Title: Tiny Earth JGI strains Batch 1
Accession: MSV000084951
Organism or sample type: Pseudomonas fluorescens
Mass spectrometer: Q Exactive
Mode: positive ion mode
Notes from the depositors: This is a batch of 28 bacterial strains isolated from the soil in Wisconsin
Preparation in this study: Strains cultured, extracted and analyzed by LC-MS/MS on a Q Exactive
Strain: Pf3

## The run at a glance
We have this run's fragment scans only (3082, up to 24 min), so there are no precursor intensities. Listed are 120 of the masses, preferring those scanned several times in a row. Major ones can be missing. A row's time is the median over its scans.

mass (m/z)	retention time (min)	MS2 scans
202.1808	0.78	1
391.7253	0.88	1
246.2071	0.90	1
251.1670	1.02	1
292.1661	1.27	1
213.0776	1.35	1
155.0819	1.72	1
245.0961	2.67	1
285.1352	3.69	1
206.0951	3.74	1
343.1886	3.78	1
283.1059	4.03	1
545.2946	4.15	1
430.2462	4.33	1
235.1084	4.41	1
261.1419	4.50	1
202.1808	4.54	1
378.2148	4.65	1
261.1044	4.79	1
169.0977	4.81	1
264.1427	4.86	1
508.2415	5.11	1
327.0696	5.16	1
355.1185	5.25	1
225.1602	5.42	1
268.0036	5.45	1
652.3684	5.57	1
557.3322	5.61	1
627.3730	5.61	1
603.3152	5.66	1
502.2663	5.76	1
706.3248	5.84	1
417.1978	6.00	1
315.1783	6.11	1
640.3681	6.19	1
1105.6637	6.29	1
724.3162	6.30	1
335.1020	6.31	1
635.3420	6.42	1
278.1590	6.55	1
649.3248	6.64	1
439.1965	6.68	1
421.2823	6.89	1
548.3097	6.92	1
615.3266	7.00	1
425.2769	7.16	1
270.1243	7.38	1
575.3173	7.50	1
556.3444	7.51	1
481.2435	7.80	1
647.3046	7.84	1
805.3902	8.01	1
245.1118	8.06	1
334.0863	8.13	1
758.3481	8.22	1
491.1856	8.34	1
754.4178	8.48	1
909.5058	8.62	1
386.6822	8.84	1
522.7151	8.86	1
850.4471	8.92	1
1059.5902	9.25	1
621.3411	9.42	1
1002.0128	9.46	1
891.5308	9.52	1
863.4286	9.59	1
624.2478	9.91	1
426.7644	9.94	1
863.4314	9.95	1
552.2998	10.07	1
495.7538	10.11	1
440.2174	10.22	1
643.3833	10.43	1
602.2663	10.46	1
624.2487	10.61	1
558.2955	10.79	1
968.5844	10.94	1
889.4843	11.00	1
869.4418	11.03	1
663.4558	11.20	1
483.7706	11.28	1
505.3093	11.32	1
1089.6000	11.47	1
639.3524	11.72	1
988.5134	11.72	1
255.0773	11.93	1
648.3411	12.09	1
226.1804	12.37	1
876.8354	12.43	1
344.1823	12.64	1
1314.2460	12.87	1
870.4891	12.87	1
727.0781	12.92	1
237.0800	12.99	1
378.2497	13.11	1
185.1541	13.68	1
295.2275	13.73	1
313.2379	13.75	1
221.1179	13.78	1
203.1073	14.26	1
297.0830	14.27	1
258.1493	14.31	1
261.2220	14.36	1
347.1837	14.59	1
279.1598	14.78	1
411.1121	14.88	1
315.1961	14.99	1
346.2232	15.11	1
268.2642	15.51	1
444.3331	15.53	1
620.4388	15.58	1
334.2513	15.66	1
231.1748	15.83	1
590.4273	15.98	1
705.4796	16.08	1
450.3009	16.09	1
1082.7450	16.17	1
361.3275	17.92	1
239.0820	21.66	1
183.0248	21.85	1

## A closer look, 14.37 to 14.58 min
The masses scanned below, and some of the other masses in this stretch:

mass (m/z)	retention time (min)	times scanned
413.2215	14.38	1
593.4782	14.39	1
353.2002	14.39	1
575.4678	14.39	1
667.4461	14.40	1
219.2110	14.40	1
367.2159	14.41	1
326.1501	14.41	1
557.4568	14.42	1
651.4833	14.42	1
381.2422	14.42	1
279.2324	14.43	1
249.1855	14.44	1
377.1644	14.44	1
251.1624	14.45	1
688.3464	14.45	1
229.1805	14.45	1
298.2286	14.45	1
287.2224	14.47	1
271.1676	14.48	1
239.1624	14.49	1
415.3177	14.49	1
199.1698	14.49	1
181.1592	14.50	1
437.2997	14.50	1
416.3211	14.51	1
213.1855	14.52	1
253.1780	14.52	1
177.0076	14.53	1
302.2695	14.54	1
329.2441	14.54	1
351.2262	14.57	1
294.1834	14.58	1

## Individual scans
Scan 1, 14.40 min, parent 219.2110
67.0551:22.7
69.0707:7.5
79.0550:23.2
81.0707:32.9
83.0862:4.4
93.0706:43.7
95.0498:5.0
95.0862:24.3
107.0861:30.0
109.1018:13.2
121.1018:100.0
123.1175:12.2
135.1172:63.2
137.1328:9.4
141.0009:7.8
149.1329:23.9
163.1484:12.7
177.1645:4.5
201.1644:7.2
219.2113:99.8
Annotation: Composition C16H27+; not identified further.
Peaks: 67.0551 C5H7+; 69.0707 C5H9+; 79.0550 C6H7+; 81.0707 C6H9+; 83.0862 C6H11+; 93.0706 C7H9+; 95.0862 C7H11+; 107.0861 C8H11+; 109.1018 C8H13+; 121.1018 C9H13+ (loss of C7H14); 123.1175 C9H15+ (loss of C7H12); 135.1172 C10H15+ (loss of C6H12); 137.1328 C10H17+ (loss of C6H10); 149.1329 C11H17+ (loss of C5H10); 163.1484 C12H19+ (loss of C4H8); 177.1645 C13H21+ (loss of C3H6); 219.2113 C16H27+ precursor

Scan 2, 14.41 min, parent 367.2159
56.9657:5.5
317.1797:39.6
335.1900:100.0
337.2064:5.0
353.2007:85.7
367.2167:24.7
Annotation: Neutral losses: CH4O to 335.1900. Tentative formulas, best first: C17H35O6S+, score 0.80. The first would be C17H34O6S as [M+H]+. If C17H35O6S+: assigned ions: 353.2007 C16H33O6S+, 337.2064 C16H33O5S+, 335.1900 C16H31O5S+, 317.1797 C16H29O4S+.

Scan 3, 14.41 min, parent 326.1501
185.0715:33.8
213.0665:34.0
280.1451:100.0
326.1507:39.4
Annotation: Likely formula C18H19N3O3 ([M+H]+, ion C18H20N3O3+).
Possible structures for C18H19N3O3 [M+H]+ (probability): CCC(C)C(NC(=O)c1cc2c(cn1)[nH]c1ccccc12)C(=O)O, p=0.05; CC(C)CC(NC(=O)c1nccc2c1[nH]c1ccccc12)C(=O)O (in silico), p=0.04; CC(C)CC(NC(=O)c1cc2c(cn1)[nH]c1ccccc12)C(=O)O, p=0.03; not listed, p=0.88
Peaks: 185.0715 C11H9N2O+; 213.0665 C12H9N2O2+; 280.1451 C17H18N3O+ (loss of CH2O2); 326.1507 C18H20N3O3+ precursor

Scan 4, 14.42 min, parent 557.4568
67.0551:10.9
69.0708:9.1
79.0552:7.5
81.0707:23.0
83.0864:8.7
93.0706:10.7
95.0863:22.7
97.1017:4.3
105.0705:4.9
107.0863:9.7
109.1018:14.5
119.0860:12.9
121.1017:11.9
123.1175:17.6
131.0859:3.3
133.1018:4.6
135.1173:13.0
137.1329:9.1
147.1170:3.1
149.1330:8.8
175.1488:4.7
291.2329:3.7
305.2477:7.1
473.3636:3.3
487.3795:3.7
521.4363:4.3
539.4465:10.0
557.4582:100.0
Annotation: Composition C36H61O4+; not identified further.
Peaks: 67.0551 C5H7+; 69.0708 C5H9+; 79.0552 C6H7+; 81.0707 C6H9+; 83.0864 C6H11+; 93.0706 C7H9+; 95.0863 C7H11+; 97.1017 C7H13+; 105.0705 C8H9+; 107.0863 C8H11+; 109.1018 C8H13+; 119.0860 C9H11+; 121.1017 C9H13+; 123.1175 C9H15+; 131.0859 C10H11+; 133.1018 C10H13+; 135.1173 C10H15+; 137.1329 C10H17+; 147.1170 C11H15+; 149.1330 C11H17+; 175.1488 C13H19+; 291.2329 C19H31O2+; 305.2477 C20H33O2+; 473.3636 C30H49O4+ (loss of C6H12); 487.3795 C31H51O4+ (loss of C5H10); 521.4363 C36H57O2+ (loss of 2 H2O); 539.4465 C36H59O3+ (loss of H2O); 557.4582 C36H61O4+ precursor

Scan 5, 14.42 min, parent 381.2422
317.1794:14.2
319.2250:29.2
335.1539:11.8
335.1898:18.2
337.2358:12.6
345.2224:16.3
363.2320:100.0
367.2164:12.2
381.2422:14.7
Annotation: Ion formula probably C25H33O3+. A better scan would help confirm this.

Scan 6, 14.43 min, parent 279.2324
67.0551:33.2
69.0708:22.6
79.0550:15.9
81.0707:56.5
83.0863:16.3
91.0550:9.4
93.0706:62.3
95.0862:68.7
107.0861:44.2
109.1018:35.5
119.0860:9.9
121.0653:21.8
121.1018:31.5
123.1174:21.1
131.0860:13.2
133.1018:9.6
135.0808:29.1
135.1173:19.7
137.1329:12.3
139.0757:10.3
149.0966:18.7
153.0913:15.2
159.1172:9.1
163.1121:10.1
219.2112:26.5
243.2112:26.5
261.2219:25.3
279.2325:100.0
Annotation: Composition C18H31O2+; not identified further.
Peaks: 67.0551 C5H7+; 69.0708 C5H9+; 79.0550 C6H7+; 81.0707 C6H9+; 83.0863 C6H11+; 91.0550 C7H7+; 93.0706 C7H9+; 95.0862 C7H11+; 107.0861 C8H11+; 109.1018 C8H13+; 119.0860 C9H11+; 121.0653 C8H9O+; 121.1018 C9H13+; 123.1174 C9H15+; 131.0860 C10H11+; 133.1018 C10H13+; 135.0808 C9H11O+; 135.1173 C10H15+; 137.1329 C10H17+; 139.0757 C8H11O2+; 149.0966 C10H13O+; 153.0913 C9H13O2+; 163.1121 C11H15O+; 219.2112 C16H27+ (loss of C2H4O2); 243.2112 C18H27+ (loss of 2 H2O); 261.2219 C18H29O+ (loss of H2O); 279.2325 C18H31O2+ precursor

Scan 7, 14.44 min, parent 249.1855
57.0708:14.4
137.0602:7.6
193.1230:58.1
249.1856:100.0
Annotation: Likely 3',5'-Bis(tert-butyl)-4'-hydroxyacetophenone, CC(=O)c1cc(C(C)(C)C)c(O)c(C(C)(C)C)c1 (C16H24O2, [M+H]+).
Possible structures for C16H24O2 [M+H]+ (probability): 3',5'-Bis(tert-butyl)-4'-hydroxyacetophenone, CC(=O)c1cc(C(C)(C)C)c(O)c(C(C)(C)C)c1, p=0.76; 1-(3,5-ditert-butyl-2-hydroxyphenyl)ethanone, CC(=O)c1cc(C(C)(C)C)cc(C(C)(C)C)c1O, p=0.03; 7-tert-butyl-2,2,8-trimethyl-3,4-dihydrochromen-6-ol, Cc1c2c(cc(O)c1C(C)(C)C)CCC(C)(C)O2, p=0.03; not listed, p=0.18
Peaks: 57.0708 C4H9+ from *C(C)(C)C; 137.0602 C8H9O2+; 193.1230 C12H17O2+ from *c1cc(C(C)=O)cc(C(C)(C)C)c1O; 249.1856 C16H25O2+ precursor

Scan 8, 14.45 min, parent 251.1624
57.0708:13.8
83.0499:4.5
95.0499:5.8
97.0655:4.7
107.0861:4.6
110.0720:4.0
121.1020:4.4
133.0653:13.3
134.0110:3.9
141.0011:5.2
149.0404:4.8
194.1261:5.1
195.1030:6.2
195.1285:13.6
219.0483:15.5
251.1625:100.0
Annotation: Composition C13H24NaO3+; not identified further. This ion alone may not settle the call.

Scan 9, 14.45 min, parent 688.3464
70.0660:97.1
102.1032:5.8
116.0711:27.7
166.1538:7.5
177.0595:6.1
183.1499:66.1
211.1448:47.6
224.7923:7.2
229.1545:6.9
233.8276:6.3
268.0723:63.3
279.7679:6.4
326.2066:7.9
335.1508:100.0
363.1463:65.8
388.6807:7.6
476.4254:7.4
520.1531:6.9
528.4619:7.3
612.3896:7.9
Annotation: Ion formula probably C36H46N7O7+.
Peaks: 70.0660 C4H8N+; 102.1032 C4H12N3+; 116.0711 C5H10NO2+; 183.1499 C10H19N2O+; 211.1448 C11H19N2O2+; 268.0723 C14H10N3O3+

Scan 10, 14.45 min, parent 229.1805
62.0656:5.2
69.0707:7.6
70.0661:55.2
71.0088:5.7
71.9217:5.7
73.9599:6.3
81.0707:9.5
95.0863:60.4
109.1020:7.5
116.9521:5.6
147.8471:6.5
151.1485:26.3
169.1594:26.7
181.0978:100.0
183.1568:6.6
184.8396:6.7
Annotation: Neutral losses: C2H4O2 to 169.1594. Low-mass fragments fit 169.1594 C11H21O+, 151.1485 C11H19+, 109.1020 C8H13+, 95.0863 C7H11+.

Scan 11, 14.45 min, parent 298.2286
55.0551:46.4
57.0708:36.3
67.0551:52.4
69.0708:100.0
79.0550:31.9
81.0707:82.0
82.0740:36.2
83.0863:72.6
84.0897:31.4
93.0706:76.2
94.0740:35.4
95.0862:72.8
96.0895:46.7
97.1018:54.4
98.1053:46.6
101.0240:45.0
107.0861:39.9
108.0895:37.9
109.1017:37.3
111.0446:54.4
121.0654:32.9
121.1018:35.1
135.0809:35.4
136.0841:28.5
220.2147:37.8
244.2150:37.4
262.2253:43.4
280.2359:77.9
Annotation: Low-mass fragments fit 121.1018 C9H13+, 109.1017 C8H13+, 107.0861 C8H11+, 97.1018 C7H13+, 95.0862 C7H11+, 93.0706 C7H9+, 83.0863 C6H11+, 79.0550 C6H7+.

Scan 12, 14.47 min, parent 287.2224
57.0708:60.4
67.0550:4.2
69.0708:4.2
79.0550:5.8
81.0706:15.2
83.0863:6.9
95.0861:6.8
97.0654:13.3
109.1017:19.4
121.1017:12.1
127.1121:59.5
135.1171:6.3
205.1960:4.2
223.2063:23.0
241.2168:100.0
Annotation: Likely formula C16H30O4 ([M+H]+, ion C16H31O4+).
Peaks: 57.0708 C4H9+; 67.0550 C5H7+; 69.0708 C5H9+; 79.0550 C6H7+; 81.0706 C6H9+; 83.0863 C6H11+; 95.0861 C7H11+; 97.0654 C6H9O+; 109.1017 C8H13+; 121.1017 C9H13+; 127.1121 C8H15O+; 135.1171 C10H15+; 205.1960 C15H25+; 223.2063 C15H27O+ (loss of CH2O2 + H2O); 241.2168 C15H29O2+ (loss of CH2O2)

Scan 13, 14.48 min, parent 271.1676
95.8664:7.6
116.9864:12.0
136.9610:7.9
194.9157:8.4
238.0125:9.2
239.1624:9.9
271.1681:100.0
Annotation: Comes out with scan 7, and together they fit one molecule, C16H24O2, as [M+H]+ there and [M+Na]+ here. The ion is then C16H24NaO2+.

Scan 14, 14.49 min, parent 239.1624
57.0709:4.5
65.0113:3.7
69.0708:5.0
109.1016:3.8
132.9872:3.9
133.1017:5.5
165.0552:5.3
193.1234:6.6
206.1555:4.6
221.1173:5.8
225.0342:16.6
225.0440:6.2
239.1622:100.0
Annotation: Ion formula probably C12H24NaO3+. This ion alone may not settle the call.

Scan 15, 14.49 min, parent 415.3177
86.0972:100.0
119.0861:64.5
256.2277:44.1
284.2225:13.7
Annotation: Ion formula probably C22H43N2O5+. Class: Carboxylic acids and derivatives.
Peaks: 86.0972 C5H12N+; 119.0861 C9H11+; 256.2277 C15H30NO2+; 284.2225 C16H30NO3+

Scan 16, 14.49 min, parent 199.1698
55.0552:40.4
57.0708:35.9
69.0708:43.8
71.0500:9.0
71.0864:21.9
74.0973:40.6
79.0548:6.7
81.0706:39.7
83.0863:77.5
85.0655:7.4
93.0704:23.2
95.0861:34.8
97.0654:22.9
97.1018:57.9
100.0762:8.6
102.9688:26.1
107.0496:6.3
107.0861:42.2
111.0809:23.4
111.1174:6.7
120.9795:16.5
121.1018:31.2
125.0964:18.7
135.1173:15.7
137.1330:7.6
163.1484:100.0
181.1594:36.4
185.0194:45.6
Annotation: Composition C12H23O2+; not identified further.
Peaks: 55.0552 C4H7+; 57.0708 C4H9+; 69.0708 C5H9+; 71.0500 C4H7O+; 71.0864 C5H11+; 79.0548 C6H7+; 81.0706 C6H9+; 83.0863 C6H11+; 85.0655 C5H9O+; 93.0704 C7H9+; 95.0861 C7H11+; 97.0654 C6H9O+; 97.1018 C7H13+; 107.0861 C8H11+; 111.0809 C7H11O+ (loss of C5H12O); 111.1174 C8H15+ (loss of C4H8O2); 121.1018 C9H13+; 125.0964 C8H13O+ (loss of C4H10O); 135.1173 C10H15+; 137.1330 C10H17+ (loss of C2H6O2); 163.1484 C12H19+ (loss of 2 H2O); 181.1594 C12H21O+ (loss of H2O)

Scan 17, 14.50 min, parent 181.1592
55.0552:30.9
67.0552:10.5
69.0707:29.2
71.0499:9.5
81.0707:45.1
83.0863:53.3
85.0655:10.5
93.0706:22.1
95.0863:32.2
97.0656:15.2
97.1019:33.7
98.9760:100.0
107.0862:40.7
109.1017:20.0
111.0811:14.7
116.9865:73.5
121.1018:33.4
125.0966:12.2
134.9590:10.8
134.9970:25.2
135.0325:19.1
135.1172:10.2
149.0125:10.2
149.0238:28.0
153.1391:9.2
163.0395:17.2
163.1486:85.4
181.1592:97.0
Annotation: Composition C12H21O+; not identified further.
Peaks: 55.0552 C4H7+; 67.0552 C5H7+; 69.0707 C5H9+; 71.0499 C4H7O+; 81.0707 C6H9+; 83.0863 C6H11+ (loss of C6H10O); 85.0655 C5H9O+ (loss of C7H12); 93.0706 C7H9+ (loss of C5H12O); 95.0863 C7H11+ (loss of C5H10O); 97.0656 C6H9O+ (loss of C6H12); 97.1019 C7H13+ (loss of C5H8O); 107.0862 C8H11+ (loss of C4H10O); 109.1017 C8H13+ (loss of C4H8O); 111.0811 C7H11O+ (loss of C5H10); 121.1018 C9H13+ (loss of C3H8O); 125.0966 C8H13O+ (loss of C4H8); 135.1172 C10H15+ (loss of C2H6O); 163.1486 C12H19+ (loss of H2O); 181.1592 C12H21O+ precursor

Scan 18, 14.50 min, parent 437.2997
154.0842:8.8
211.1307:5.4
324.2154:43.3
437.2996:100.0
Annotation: Ion formula probably C22H42N2NaO5+.
Peaks: 154.0842 C6H13NNaO2+; 211.1307 C10H20NaO3+; 324.2154 C16H31NNaO4+; 437.2996 C22H42N2NaO5+ precursor

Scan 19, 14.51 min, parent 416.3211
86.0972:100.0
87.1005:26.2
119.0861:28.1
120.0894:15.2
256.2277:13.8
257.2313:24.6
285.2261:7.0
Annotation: Ion formula probably C22H43N2O5+. What was isolated is the M+1 isotope of that ion.

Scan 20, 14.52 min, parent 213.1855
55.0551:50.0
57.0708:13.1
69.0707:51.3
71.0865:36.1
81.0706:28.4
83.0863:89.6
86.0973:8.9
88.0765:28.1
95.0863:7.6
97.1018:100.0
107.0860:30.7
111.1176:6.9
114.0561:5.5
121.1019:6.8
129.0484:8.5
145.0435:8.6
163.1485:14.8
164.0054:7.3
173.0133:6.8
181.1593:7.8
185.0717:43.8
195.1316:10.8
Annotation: Likely formula C13H24O2 ([M+H]+, ion C13H25O2+).
Peaks: 55.0551 C4H7+; 57.0708 C4H9+; 69.0707 C5H9+; 71.0865 C5H11+; 81.0706 C6H9+; 83.0863 C6H11+; 95.0863 C7H11+; 97.1018 C7H13+; 107.0860 C8H11+; 111.1176 C8H15+; 163.1485 C12H19+; 181.1593 C12H21O+ (loss of CH4O)

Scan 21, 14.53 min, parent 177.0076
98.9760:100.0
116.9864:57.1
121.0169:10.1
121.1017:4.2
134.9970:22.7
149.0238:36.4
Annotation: Probably not a sample metabolite as such: calcium adduct ion, CaC4H9O5+.

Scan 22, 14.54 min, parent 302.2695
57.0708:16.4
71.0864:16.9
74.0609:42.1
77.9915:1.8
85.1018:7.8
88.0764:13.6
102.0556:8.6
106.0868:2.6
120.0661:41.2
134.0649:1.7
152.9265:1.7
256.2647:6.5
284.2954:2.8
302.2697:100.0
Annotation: Likely formula C17H35NO3 ([M+H]+, ion C17H36NO3+).
Peaks: 57.0708 C4H9+; 71.0864 C5H11+; 74.0609 C3H8NO+; 85.1018 C6H13+; 88.0764 C4H10NO+; 102.0556 C4H8NO2+; 106.0868 C4H12NO2+; 120.0661 C4H10NO3+; 256.2647 C16H34NO+ (loss of CH2O2); 302.2697 C17H36NO3+ precursor

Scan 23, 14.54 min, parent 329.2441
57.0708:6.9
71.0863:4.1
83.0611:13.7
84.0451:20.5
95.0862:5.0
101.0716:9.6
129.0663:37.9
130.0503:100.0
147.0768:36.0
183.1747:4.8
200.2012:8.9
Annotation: [M+H]+ of C17H32N2O4; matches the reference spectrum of CCCCCCCCCCCC(=O)NC(CCC(N)=O)C(=O)O. The spectrum does not place double bonds or branches.
Peaks: 57.0708 C4H9+; 71.0863 C5H11+; 83.0611 C4H7N2+; 84.0451 C4H6NO+; 95.0862 C7H11+; 101.0716 C4H9N2O+; 129.0663 C5H9N2O2+; 130.0503 C5H8NO3+; 147.0768 C5H11N2O3+; 183.1747 C12H23O+; 200.2012 C12H26NO+

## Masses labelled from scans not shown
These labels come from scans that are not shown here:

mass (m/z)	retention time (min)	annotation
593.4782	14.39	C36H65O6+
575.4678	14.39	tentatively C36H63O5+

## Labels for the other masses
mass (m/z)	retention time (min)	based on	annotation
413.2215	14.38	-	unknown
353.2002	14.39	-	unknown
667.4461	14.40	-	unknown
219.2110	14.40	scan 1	C16H27+
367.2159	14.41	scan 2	unknown
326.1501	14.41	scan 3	probably C18H19N3O3 [M+H]+
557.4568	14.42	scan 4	C36H61O4+
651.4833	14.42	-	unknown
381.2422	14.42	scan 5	tentatively C25H33O3+
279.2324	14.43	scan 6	C18H31O2+
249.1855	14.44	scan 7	likely 3',5'-Bis(tert-butyl)-4'-hydroxyacetophenone, C16H24O2 [M+H]+, usually a lab contaminant
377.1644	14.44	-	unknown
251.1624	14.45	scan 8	probably C13H24NaO3+
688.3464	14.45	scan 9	tentatively C36H46N7O7+
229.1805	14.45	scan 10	unknown
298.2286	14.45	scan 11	unknown
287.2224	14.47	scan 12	probably C16H30O4 [M+H]+
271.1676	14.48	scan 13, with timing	probably [M+Na]+ of the molecule that gives 249.1855 (likely 3',5'-Bis(tert-butyl)-4'-hydroxyacetophenone), usually a lab contaminant
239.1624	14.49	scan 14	tentatively C12H24NaO3+
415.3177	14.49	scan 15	tentatively C22H43N2O5+
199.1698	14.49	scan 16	C12H23O2+
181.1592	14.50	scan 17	C12H21O+
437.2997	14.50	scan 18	tentatively C22H42N2NaO5+
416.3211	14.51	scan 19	perhaps an isotope peak of C22H43N2O5+
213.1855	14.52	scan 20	probably C13H24O2 [M+H]+
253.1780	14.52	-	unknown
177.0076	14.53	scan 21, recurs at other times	probably a calcium adduct ion (perhaps background, or a peak's tail)
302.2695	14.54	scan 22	probably C17H35NO3 [M+H]+
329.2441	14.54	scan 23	putatively CCCCCCCCCCCC(=O)NC(CCC(N)=O)C(=O)O or an isomer, C17H32N2O4 [M+H]+
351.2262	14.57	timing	probably [M+Na]+ of the molecule that gives 329.2441 (putatively CCCCCCCCCCCC(=O)NC(CCC(N)=O)C(=O)O or an isomer)
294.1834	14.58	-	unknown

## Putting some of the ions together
- At 14.44 min, 2 masses probably come from one molecule, likely 3',5'-Bis(tert-butyl)-4'-hydroxyacetophenone (C16H24O2), usually a lab contaminant: 249.1855 [M+H]+ and 271.1676 [M+Na]+.
- At 14.54 min, 2 masses probably come from one molecule, putatively CCCCCCCCCCCC(=O)NC(CCC(N)=O)C(=O)O or an isomer (C17H32N2O4): 329.2441 [M+H]+ and 351.2262 [M+Na]+.